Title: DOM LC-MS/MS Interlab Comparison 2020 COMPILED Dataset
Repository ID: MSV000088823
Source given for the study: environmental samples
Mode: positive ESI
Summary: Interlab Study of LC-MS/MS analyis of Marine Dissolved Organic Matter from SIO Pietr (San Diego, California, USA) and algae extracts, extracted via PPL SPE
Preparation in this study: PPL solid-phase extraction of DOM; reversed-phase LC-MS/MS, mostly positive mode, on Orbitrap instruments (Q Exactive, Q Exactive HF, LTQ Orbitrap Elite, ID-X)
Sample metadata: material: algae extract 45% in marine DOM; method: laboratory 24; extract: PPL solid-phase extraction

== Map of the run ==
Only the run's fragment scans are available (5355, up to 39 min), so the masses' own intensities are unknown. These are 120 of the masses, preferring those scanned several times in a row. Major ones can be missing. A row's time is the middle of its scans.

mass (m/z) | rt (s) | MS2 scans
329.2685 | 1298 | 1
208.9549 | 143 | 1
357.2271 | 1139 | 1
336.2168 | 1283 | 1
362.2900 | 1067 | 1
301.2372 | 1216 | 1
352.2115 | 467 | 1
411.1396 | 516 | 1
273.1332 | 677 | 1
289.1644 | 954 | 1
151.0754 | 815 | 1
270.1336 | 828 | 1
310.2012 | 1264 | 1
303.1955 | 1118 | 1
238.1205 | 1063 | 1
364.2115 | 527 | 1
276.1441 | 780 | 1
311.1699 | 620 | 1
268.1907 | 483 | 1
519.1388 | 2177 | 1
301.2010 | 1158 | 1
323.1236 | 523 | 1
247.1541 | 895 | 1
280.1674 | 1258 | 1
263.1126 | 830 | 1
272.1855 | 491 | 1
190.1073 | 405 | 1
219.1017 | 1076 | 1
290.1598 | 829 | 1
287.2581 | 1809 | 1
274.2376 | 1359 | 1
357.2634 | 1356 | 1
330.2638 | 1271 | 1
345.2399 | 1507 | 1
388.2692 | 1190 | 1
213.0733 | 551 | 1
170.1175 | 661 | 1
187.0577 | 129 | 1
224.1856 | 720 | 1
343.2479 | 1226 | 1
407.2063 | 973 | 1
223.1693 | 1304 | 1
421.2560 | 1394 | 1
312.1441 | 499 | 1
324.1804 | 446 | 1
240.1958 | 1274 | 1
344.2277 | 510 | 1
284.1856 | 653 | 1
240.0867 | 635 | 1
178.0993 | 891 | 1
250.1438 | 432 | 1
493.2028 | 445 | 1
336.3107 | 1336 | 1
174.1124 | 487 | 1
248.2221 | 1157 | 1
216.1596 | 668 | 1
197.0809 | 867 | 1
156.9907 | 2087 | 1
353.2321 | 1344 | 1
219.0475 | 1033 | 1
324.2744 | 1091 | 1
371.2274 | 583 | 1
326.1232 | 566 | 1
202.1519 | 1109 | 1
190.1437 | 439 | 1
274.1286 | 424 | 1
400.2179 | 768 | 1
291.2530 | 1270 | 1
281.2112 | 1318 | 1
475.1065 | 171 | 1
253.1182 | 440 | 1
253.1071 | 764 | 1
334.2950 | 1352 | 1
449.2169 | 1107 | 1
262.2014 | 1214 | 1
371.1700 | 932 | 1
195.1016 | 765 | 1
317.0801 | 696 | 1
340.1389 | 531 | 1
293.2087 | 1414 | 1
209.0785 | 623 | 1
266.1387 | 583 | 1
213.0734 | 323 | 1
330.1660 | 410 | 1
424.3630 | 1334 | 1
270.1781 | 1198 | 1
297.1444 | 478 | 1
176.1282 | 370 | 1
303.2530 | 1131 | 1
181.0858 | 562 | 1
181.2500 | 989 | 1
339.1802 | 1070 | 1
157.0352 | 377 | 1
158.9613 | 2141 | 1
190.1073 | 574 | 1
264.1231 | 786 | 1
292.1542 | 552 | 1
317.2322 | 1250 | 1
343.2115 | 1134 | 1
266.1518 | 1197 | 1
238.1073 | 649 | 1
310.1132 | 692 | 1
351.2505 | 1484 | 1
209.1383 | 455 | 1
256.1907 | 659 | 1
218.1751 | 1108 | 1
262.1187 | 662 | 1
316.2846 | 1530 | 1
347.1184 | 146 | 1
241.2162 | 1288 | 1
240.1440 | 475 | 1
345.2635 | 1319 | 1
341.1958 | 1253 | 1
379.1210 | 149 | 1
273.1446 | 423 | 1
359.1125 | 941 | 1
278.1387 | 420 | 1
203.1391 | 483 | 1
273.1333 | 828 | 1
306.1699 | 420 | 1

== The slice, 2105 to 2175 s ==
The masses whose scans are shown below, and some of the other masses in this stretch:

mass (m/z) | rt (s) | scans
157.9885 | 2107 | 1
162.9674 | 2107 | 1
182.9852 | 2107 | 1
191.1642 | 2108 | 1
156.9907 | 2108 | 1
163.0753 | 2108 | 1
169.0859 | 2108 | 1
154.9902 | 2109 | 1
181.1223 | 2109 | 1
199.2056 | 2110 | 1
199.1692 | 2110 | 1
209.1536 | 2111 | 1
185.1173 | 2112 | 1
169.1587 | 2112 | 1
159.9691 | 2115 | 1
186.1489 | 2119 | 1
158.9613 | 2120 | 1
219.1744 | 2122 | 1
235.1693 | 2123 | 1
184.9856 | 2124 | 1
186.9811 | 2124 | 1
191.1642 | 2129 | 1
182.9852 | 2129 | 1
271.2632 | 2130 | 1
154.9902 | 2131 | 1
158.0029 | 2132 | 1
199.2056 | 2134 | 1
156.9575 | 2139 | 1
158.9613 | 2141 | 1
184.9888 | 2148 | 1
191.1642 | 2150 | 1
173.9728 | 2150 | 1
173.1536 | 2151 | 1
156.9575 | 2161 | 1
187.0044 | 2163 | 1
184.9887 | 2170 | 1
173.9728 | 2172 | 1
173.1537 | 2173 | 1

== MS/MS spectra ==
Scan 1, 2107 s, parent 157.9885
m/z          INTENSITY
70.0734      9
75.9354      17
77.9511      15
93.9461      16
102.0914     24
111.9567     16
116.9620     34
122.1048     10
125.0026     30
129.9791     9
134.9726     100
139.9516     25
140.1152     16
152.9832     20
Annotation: Reads as inorganic or metal-containing ion. This scan alone may not settle the call. Estimated probability 0.78.

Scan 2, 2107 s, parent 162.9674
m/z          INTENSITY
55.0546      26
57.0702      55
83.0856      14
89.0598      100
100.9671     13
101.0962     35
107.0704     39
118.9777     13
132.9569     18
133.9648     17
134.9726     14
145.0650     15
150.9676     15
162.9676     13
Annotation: Precursor loses CO to 134.9726, CH2O to 132.9569, CO2 to 118.9777.

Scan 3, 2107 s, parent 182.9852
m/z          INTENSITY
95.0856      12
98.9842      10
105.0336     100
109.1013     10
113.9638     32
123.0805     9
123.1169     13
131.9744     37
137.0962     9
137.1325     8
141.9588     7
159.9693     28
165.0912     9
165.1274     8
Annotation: Likely iron adduct ion: FeC5H7N2O2+. This scan alone may not settle the call. Estimated probability 0.69.

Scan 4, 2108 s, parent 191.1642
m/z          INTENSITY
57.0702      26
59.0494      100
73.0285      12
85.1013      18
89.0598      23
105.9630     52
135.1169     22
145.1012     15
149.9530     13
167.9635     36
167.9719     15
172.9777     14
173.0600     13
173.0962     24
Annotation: Ion formula probably C10H23O3+.

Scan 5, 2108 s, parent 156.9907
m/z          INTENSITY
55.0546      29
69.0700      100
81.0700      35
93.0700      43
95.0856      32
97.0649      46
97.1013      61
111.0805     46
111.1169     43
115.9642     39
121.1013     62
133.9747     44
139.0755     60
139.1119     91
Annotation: No confident match or formula.

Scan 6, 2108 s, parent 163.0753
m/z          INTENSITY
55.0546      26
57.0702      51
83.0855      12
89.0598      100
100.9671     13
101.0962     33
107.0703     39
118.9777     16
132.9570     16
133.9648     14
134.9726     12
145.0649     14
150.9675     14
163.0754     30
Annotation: Ion formula probably C10H11O2+. The call may need more than this one scan.

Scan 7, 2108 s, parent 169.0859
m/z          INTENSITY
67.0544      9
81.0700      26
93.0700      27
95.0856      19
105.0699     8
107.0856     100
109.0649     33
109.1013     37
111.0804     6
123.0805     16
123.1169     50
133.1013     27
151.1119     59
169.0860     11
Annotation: Likely formula C9H12O3 ([M+H]+, ion C9H13O3+). Estimated probability 0.92.
Peaks: 169.0860 C9H13O3+ precursor; 123.0805 C8H11O+; 111.0804 C7H11O+; 109.0649 C7H9O+; 107.0856 C8H11+; 105.0699 C8H9+; 95.0856 C7H11+; 93.0700 C7H9+; 81.0700 C6H9+; 67.0544 C5H7+

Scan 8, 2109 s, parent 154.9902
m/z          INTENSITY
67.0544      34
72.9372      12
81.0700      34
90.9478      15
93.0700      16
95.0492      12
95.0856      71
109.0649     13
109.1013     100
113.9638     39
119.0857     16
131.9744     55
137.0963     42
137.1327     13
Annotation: Likely iron adduct ion: FeC4H7N2O+. This scan alone may not settle the call. Estimated probability 0.93.

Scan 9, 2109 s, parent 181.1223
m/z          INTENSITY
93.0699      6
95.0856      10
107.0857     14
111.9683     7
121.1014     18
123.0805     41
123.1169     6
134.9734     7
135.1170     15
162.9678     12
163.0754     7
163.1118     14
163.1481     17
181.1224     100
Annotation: The ion is C11H17O2+. Estimated probability 1.00.
Peaks: 181.1224 C11H17O2+ precursor; 163.1118 C11H15O+; 135.1170 C10H15+; 123.1169 C9H15+; 123.0805 C8H11O+; 121.1014 C9H13+; 107.0857 C8H11+; 95.0856 C7H11+; 93.0699 C7H9+
Ranked candidates for C11H16O2 [M+H]+: Dihydroactinidiolide, CC1(C)CCCC2(C)OC(=O)C=C12: 11%; CC1=C(C)C2(C)CC(=O)OC2(C)C1: 4%; other: 85%

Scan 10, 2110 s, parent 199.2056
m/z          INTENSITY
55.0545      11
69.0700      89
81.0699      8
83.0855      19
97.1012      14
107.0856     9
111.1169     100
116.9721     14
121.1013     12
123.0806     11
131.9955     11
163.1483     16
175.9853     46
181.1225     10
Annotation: Likely formula C13H26O ([M+H]+, ion C13H27O+). Estimated probability 0.96.
Peaks: 111.1169 C8H15+; 97.1012 C7H13+; 83.0855 C6H11+; 81.0699 C6H9+; 69.0700 C5H9+; 55.0545 C4H7+

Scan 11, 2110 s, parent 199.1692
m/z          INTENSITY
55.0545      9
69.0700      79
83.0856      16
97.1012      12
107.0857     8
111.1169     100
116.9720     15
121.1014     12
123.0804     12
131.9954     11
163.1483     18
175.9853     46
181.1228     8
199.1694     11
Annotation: Likely formula C12H22O2 ([M+H]+, ion C12H23O2+). Estimated probability 0.90.
Peaks: 199.1694 C12H23O2+ precursor; 163.1483 C12H19+; 121.1014 C9H13+; 111.1169 C8H15+; 107.0857 C8H11+; 97.1012 C7H13+; 83.0856 C6H11+; 69.0700 C5H9+; 55.0545 C4H7+

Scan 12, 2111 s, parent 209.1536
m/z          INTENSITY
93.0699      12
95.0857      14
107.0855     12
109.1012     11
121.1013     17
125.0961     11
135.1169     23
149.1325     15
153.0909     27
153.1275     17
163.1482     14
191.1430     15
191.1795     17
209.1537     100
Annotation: The ion is C13H21O2+. Estimated probability 1.00.
Peaks: 209.1537 C13H21O2+ precursor; 191.1430 C13H19O+; 163.1482 C12H19+; 153.1275 C10H17O+; 153.0909 C9H13O2+; 149.1325 C11H17+; 135.1169 C10H15+; 125.0961 C8H13O+; 121.1013 C9H13+; 109.1012 C8H13+; 107.0855 C8H11+; 95.0857 C7H11+; 93.0699 C7H9+

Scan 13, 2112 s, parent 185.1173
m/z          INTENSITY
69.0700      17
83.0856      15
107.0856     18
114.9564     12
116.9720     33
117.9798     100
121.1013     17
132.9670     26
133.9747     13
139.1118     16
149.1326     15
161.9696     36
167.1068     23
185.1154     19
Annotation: Likely formula C10H16O3 ([M+H]+, ion C10H17O3+). Much of the strong signal is not assigned to this ion.

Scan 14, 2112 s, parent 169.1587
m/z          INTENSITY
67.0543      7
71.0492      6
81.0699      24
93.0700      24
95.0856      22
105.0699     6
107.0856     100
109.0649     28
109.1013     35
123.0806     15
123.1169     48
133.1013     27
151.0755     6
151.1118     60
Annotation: Likely formula C11H20O ([M+H]+, ion C11H21O+). Estimated probability 0.90.
Peaks: 123.1169 C9H15+; 109.1013 C8H13+; 107.0856 C8H11+; 95.0856 C7H11+; 81.0699 C6H9+; 71.0492 C4H7O+; 67.0543 C5H7+

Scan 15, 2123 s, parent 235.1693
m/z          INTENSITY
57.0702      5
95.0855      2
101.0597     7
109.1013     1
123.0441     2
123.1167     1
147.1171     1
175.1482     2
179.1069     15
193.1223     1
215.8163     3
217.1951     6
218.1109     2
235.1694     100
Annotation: Likely formula C15H22O2 ([M+H]+, ion C15H23O2+). Estimated probability 0.95.
Peaks: 235.1694 C15H23O2+ precursor; 193.1223 C12H17O2+; 179.1069 C11H15O2+; 175.1482 C13H19+; 147.1171 C11H15+; 123.1167 C9H15+; 123.0441 C7H7O2+; 109.1013 C8H13+; 101.0597 C5H9O2+; 95.0855 C7H11+; 57.0702 C4H9+

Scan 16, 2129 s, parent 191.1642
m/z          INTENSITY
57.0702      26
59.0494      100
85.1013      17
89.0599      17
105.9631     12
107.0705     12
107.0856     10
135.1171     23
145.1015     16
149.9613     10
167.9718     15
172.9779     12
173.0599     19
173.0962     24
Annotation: Likely formula C10H22O3 ([M+H]+, ion C10H23O3+). Estimated probability 0.94.
Peaks: 107.0856 C8H11+; 107.0705 C4H11O3+; 89.0599 C4H9O2+; 85.1013 C6H13+; 59.0494 C3H7O+; 57.0702 C4H9+

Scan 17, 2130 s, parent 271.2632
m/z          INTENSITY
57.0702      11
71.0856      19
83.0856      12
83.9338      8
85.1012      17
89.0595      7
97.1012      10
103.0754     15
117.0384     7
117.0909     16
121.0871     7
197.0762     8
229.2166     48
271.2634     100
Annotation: Likely formula C17H34O2 ([M+H]+, ion C17H35O2+). Estimated probability 0.93.
Peaks: 271.2634 C17H35O2+ precursor; 229.2166 C14H29O2+; 117.0909 C6H13O2+; 103.0754 C5H11O2+; 97.1012 C7H13+; 85.1012 C6H13+; 83.0856 C6H11+; 71.0856 C5H11+; 57.0702 C4H9+
Ranked candidates for C17H34O2 [M+H]+: Isopropyl myristate, CCCCCCCCCCCCCC(=O)OC(C)C: 25%; Propyl tetradecanoate, CCCCCCCCCCCCCC(=O)OCCC: 6%; other: 69%

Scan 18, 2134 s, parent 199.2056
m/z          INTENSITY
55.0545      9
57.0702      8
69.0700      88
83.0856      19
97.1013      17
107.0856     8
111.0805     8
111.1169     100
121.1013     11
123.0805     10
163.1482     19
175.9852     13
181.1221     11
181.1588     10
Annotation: Likely formula C13H26O ([M+H]+, ion C13H27O+). Estimated probability 0.96.
Peaks: 111.1169 C8H15+; 97.1013 C7H13+; 83.0856 C6H11+; 69.0700 C5H9+; 57.0702 C4H9+; 55.0545 C4H7+

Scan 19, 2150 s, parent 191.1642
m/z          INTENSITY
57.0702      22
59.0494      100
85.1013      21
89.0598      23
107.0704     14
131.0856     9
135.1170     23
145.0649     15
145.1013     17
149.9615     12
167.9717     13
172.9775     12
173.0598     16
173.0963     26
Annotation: Likely formula C10H22O3 ([M+H]+, ion C10H23O3+). Estimated probability 0.95.
Peaks: 107.0704 C4H11O3+; 89.0598 C4H9O2+; 85.1013 C6H13+; 59.0494 C3H7O+; 57.0702 C4H9+

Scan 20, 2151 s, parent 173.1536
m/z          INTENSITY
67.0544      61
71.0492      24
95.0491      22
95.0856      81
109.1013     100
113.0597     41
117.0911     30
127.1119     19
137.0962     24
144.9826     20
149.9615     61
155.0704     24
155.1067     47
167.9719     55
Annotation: Likely formula C10H20O2 ([M+H]+, ion C10H21O2+). Estimated probability 0.95.
Peaks: 127.1119 C8H15O+; 117.0911 C6H13O2+; 109.1013 C8H13+; 95.0856 C7H11+; 71.0492 C4H7O+; 67.0544 C5H7+

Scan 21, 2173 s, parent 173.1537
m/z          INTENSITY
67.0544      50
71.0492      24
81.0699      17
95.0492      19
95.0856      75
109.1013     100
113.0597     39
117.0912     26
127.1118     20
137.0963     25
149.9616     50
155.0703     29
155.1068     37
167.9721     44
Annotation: Likely formula C10H20O2 ([M+H]+, ion C10H21O2+). Estimated probability 0.95.
Peaks: 127.1118 C8H15O+; 117.0912 C6H13O2+; 109.1013 C8H13+; 95.0856 C7H11+; 81.0699 C6H9+; 71.0492 C4H7O+; 67.0544 C5H7+

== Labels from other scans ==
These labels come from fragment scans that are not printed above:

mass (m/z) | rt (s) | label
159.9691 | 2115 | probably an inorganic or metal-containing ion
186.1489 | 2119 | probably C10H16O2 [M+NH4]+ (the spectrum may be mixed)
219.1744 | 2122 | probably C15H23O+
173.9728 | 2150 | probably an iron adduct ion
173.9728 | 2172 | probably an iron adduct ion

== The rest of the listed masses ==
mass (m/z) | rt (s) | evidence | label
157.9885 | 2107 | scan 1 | probably an inorganic or metal-containing ion
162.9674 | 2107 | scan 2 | no label
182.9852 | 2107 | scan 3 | probably an iron adduct ion
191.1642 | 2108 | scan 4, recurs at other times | tentatively C10H23O3+ (perhaps background, or a peak's tail)
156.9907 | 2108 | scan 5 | no label
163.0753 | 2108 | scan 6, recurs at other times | tentatively C10H11O2+ (perhaps background, or a peak's tail)
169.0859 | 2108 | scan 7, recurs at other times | probably C9H12O3 [M+H]+ (perhaps background, or a peak's tail)
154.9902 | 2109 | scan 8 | probably an iron adduct ion
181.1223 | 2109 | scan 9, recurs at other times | C11H17O2+ (perhaps background, or a peak's tail)
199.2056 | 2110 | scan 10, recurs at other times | probably C13H26O [M+H]+ (perhaps background, or a peak's tail)
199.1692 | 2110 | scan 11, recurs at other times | probably C12H22O2 [M+H]+ (perhaps background, or a peak's tail)
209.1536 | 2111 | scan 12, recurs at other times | C13H21O2+ (perhaps background, or a peak's tail)
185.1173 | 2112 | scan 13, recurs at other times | probably C10H16O3 [M+H]+ (the spectrum may be mixed) (perhaps background, or a peak's tail)
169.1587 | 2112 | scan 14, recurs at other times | probably C11H20O [M+H]+ (perhaps background, or a peak's tail)
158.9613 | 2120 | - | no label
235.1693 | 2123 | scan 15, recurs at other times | probably C15H22O2 [M+H]+ (perhaps background, or a peak's tail)
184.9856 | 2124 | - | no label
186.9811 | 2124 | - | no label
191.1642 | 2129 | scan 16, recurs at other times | probably C10H22O3 [M+H]+ (perhaps background, or a peak's tail)
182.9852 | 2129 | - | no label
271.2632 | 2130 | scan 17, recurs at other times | probably C17H34O2 [M+H]+ (perhaps background, or a peak's tail)
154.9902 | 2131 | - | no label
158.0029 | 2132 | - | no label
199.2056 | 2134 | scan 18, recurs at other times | probably C13H26O [M+H]+ (perhaps background, or a peak's tail)
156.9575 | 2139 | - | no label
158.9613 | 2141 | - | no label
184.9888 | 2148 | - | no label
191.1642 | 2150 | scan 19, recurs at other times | probably C10H22O3 [M+H]+ (perhaps background, or a peak's tail)
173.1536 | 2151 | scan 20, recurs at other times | probably C10H20O2 [M+H]+ (perhaps background, or a peak's tail)
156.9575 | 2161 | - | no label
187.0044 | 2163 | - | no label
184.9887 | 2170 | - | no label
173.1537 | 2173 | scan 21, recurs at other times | probably C10H20O2 [M+H]+ (perhaps background, or a peak's tail)